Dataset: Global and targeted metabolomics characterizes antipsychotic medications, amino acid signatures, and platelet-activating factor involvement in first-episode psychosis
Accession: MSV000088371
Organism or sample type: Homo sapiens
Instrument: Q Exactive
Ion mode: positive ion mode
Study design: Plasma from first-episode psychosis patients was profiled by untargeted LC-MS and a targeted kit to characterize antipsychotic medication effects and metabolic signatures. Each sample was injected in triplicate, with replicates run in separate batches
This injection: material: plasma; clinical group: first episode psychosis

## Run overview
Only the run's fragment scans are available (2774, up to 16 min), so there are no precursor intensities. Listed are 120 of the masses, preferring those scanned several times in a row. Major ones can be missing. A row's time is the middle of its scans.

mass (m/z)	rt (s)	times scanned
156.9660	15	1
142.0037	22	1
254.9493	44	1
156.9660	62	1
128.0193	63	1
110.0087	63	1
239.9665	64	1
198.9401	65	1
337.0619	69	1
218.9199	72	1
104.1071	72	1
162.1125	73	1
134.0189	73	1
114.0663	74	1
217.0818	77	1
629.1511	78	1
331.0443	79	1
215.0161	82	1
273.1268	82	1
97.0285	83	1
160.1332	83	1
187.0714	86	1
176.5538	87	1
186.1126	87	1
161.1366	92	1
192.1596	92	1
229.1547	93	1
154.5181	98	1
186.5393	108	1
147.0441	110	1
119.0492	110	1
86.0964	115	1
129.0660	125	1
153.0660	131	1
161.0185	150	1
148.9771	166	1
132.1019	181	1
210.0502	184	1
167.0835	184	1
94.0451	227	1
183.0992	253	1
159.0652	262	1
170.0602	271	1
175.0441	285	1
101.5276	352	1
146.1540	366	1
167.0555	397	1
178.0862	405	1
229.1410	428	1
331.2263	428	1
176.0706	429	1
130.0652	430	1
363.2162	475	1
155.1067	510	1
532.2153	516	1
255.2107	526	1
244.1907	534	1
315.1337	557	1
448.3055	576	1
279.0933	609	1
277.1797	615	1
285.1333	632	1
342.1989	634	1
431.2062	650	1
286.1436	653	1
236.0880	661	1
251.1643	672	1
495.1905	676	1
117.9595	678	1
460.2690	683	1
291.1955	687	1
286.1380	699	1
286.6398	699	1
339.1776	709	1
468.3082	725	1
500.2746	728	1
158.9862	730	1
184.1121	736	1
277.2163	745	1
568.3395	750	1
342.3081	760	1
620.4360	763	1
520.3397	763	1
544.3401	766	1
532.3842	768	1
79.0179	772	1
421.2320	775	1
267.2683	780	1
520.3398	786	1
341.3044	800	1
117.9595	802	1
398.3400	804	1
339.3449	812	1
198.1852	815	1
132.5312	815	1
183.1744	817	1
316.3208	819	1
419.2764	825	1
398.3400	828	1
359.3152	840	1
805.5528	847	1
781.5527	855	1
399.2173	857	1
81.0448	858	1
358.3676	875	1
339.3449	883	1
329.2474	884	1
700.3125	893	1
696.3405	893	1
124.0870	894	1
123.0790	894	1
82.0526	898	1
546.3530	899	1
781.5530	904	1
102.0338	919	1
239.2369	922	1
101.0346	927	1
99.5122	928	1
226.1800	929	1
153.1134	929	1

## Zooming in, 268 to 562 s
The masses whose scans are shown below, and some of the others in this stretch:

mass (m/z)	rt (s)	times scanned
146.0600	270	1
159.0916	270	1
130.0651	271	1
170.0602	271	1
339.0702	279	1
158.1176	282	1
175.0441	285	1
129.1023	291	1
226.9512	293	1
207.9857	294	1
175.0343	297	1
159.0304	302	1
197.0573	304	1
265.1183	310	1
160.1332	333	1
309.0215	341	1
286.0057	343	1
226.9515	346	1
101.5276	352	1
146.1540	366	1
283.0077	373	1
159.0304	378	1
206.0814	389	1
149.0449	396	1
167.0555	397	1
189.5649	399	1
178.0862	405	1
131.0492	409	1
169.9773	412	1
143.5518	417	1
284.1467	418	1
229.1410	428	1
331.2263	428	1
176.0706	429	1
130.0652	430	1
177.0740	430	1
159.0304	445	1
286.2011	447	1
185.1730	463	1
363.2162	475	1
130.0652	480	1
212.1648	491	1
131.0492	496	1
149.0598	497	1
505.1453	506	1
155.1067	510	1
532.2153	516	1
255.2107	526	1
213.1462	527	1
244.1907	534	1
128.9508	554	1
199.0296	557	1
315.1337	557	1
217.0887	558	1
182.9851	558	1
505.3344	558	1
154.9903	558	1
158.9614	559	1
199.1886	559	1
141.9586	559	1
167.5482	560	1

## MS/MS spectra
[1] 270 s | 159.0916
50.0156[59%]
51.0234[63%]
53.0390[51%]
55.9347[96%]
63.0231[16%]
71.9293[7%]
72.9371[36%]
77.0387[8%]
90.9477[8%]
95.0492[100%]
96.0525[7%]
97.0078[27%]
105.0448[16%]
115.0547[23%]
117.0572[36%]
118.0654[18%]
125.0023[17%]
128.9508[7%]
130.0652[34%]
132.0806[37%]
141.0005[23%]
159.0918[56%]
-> Composition C10H11N2+; not identified further. Another ion of the same compound would help confirm this.
Peak assignments: m/z 50.0156 C4H2+•; m/z 51.0234 C4H3+; m/z 53.0390 C4H5+; m/z 63.0231 C5H3+; m/z 77.0387 C6H5+; m/z 105.0448 C6H5N2+; m/z 115.0547 C9H7+; m/z 117.0572 C8H7N+•; m/z 118.0654 C8H8N+; m/z 130.0652 C9H8N+; m/z 132.0806 C9H10N+; m/z 159.0918 C10H11N2+ precursor

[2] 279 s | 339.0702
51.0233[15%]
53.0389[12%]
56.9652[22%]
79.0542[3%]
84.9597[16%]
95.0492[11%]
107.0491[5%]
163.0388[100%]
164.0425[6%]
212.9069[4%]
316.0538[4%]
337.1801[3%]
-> Precursor loses C6H8O6 to 163.0388. Formula candidates: C15H15O9+ 0.80; C9H16N4O8P+ 0.14. The first would be C15H14O9 as [M+H]+. Assuming C15H15O9+: assigned product ions: 163.0388 C9H7O3+, 107.0491 C7H7O+, 95.0492 C6H7O+, 53.0389 C4H5+, 51.0233 C4H3+. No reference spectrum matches.

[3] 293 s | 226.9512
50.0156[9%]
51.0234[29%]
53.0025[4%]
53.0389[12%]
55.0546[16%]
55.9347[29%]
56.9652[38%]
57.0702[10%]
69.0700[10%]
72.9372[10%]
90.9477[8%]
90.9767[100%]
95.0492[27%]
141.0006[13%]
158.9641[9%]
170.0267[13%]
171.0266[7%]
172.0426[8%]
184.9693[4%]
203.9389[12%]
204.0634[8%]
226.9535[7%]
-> No formula scored well. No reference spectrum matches.

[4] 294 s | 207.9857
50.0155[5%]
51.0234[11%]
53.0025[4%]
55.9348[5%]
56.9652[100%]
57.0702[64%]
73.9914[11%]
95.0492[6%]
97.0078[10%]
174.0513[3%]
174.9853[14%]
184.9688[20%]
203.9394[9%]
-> No formula scored well. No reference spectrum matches.

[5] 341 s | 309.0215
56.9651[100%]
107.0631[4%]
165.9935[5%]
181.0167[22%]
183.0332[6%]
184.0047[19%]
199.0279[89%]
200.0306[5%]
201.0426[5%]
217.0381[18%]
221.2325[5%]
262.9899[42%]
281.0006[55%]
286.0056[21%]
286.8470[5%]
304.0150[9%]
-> Likely calcium adduct ion: CaC11H13N2O4S+.

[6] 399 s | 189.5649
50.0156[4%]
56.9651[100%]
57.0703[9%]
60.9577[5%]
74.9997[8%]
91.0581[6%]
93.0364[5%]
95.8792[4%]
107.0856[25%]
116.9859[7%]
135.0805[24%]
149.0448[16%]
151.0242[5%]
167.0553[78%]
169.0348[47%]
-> No formula scored well. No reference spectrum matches.

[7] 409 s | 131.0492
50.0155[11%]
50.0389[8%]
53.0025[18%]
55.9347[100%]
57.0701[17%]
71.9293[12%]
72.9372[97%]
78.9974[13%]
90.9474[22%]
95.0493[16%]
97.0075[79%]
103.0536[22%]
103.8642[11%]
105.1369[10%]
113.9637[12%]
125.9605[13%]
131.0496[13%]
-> Ion formula probably C9H7O+.

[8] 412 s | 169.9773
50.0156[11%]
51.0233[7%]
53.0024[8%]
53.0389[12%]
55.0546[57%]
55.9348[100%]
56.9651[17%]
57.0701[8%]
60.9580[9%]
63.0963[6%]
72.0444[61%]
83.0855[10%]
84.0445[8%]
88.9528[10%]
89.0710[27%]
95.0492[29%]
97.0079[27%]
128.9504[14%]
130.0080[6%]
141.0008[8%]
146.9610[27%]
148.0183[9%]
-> No formula scored well. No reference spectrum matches.

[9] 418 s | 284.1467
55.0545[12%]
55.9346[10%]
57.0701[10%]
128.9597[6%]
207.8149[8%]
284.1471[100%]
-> Ion formula probably C12H23NNaO5+. Another ion of the same compound would help confirm this.

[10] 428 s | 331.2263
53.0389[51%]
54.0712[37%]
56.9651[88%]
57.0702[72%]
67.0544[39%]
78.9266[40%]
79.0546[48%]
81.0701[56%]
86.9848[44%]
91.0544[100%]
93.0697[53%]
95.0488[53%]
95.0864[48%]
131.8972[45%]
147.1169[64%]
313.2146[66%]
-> Ion C21H31O3+, likely [M+H]+ of C21H30O3; structure open.
Ranked candidates for C21H30O3 [M+H]+: Bezisterim, C#CC1(O)CCC2C3C(O)C=C4CC(O)CCC4(C)C3CCC21C, p=32%; CC12CCC(O)CC1=CC=C1C2CCC2(C)C(C(=O)CO)CCC12, p=7%; 11-Hydroxy-THC, CCCCCc1cc(O)c2c(c1)OC(C)(C)C1CCC(CO)=CC21, p=3%; none of these, p=58%
Peak assignments: m/z 53.0389 C4H5+; m/z 57.0702 C4H9+; m/z 67.0544 C5H7+; m/z 79.0546 C6H7+; m/z 81.0701 C6H9+; m/z 91.0544 C7H7+; m/z 93.0697 C7H9+; m/z 95.0488 C6H7O+; m/z 95.0864 C7H11+; m/z 147.1169 C11H15+

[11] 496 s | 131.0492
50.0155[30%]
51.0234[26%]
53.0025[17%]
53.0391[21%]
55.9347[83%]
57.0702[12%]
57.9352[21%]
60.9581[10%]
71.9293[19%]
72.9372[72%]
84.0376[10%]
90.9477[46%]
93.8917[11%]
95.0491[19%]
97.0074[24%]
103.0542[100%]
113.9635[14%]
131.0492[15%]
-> Ion formula probably C9H7O+.

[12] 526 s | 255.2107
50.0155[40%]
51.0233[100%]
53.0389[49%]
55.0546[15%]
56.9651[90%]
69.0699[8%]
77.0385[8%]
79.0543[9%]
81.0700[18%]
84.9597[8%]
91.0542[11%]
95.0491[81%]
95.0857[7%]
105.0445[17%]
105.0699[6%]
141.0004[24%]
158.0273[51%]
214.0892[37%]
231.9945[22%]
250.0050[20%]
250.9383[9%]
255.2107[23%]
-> Composition C19H27+; not identified further. Another ion of the same compound would help confirm this. Much of the strong signal is not assigned to this ion.

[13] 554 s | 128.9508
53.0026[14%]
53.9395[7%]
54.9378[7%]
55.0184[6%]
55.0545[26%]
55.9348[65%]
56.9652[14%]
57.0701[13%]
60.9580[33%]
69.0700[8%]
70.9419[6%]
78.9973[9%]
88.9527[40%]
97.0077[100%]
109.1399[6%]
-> Likely iron adduct ion: FeC2H3NO2+.

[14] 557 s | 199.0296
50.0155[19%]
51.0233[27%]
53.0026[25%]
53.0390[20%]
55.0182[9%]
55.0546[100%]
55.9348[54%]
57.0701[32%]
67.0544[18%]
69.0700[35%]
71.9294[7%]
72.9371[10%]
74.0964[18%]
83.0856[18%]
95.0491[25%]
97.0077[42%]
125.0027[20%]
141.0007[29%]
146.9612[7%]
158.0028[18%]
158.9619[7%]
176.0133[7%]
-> No formula scored well. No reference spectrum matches.

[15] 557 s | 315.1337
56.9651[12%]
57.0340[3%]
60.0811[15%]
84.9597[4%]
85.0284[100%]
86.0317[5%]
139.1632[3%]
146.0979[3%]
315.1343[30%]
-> Composition C17H19N2O4+; not identified further. This scan alone may not settle the call.
Peak assignments: m/z 60.0811 C3H10N+; m/z 85.0284 C4H5O2+; m/z 315.1343 C17H19N2O4+ precursor

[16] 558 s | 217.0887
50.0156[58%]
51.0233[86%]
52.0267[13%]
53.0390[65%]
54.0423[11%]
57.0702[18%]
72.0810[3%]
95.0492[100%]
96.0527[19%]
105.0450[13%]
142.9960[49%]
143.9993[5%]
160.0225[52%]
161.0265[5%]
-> Fragments with one fitting formula: 95.0492 C6H7O+, 57.0702 C4H9+, 53.0390 C4H5+, 51.0233 C4H3+. Formula candidates: C10H17O3S+ 0.17. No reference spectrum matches.

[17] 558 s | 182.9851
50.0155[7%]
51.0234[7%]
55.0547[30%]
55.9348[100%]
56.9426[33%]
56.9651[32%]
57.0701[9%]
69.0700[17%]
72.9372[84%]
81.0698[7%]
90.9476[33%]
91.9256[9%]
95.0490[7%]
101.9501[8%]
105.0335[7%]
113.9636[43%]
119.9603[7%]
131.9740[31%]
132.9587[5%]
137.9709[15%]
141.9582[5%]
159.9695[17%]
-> Reads as inorganic or metal-containing ion.

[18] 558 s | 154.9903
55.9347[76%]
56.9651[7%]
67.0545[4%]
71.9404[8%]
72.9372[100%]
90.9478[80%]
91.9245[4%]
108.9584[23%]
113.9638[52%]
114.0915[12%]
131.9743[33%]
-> Reads as inorganic or metal-containing ion.

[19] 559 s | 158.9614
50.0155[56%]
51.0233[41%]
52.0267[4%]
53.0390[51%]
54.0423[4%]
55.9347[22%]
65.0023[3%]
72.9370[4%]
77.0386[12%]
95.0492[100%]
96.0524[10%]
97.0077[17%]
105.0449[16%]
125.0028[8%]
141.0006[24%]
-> No formula scored well. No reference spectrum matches.

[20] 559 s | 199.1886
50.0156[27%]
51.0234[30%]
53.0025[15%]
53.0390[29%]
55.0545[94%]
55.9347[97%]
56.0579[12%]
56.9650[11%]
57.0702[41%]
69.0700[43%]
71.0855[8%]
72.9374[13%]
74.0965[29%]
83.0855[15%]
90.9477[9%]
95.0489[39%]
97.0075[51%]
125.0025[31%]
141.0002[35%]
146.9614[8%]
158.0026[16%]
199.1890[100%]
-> Ion C12H24NO+, likely [M+H]+ of C12H23NO; structure open. What was isolated is the M+1 isotope of that ion.

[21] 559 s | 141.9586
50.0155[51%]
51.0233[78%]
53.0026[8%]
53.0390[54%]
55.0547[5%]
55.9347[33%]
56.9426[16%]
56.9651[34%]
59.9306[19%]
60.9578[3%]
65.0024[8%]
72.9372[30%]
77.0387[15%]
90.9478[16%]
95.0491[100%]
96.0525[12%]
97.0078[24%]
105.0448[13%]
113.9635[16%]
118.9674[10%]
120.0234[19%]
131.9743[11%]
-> Likely iron adduct ion: FeC3H4NO2+.

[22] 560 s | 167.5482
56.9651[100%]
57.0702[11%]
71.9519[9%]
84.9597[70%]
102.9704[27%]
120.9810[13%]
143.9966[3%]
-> Reads as inorganic or metal-containing ion.

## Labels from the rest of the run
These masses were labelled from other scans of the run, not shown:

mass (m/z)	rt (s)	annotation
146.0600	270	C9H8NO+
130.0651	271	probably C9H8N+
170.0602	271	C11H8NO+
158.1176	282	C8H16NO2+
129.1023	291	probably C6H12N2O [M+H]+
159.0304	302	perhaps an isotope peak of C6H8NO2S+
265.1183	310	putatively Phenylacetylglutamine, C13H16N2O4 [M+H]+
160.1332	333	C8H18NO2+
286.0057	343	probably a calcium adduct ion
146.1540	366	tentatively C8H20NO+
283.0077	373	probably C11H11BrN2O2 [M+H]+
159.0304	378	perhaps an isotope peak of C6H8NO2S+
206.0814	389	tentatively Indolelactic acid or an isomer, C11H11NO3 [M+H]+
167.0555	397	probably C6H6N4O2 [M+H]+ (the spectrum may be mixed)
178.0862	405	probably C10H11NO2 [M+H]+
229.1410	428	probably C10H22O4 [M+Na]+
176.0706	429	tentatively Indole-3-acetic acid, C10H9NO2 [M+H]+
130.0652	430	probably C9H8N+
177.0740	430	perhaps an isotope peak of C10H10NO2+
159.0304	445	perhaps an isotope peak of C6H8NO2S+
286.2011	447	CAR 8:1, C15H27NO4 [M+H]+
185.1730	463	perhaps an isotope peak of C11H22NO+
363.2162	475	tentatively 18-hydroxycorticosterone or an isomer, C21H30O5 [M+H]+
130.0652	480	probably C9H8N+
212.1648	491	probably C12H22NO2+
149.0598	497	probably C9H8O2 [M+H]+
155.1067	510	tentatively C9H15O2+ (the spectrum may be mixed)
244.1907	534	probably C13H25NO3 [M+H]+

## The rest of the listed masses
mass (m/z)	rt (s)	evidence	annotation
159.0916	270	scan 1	probably C10H11N2+
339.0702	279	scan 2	not assigned
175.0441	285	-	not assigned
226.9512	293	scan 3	not assigned
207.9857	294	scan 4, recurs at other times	not assigned (perhaps background, or a peak's tail)
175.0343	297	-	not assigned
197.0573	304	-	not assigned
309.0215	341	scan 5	probably a calcium adduct ion
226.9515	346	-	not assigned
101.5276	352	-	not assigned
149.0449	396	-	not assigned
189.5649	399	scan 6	not assigned
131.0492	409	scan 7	tentatively C9H7O+
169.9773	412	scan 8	not assigned
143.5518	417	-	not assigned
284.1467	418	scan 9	tentatively C12H23NNaO5+
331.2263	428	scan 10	probably C21H30O3 [M+H]+
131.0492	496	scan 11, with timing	probably [M+H-H2O]+ of the molecule that gives 149.0598 (C9H8O2)
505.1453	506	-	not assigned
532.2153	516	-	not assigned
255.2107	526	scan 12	probably C19H27+ (the spectrum may be mixed)
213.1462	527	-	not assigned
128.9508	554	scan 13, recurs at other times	probably an iron adduct ion (perhaps background, or a peak's tail)
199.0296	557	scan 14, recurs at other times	not assigned (perhaps background, or a peak's tail)
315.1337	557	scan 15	probably C17H19N2O4+
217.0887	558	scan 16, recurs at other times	not assigned (perhaps background, or a peak's tail)
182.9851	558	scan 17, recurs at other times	probably an inorganic or metal-containing ion (perhaps background, or a peak's tail)
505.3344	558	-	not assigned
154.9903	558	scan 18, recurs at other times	probably an inorganic or metal-containing ion (perhaps background, or a peak's tail)
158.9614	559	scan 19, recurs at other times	not assigned (perhaps background, or a peak's tail)
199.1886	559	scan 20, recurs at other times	perhaps an isotope peak of C12H24NO+ (perhaps background, or a peak's tail)
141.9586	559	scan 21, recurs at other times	probably an iron adduct ion (perhaps background, or a peak's tail)
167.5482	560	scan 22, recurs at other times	probably an inorganic or metal-containing ion (perhaps background, or a peak's tail)

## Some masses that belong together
- At 497 s, 2 masses probably come from one molecule, C9H8O2: 149.0598 [M+H]+ and 131.0492 [M+H-H2O]+.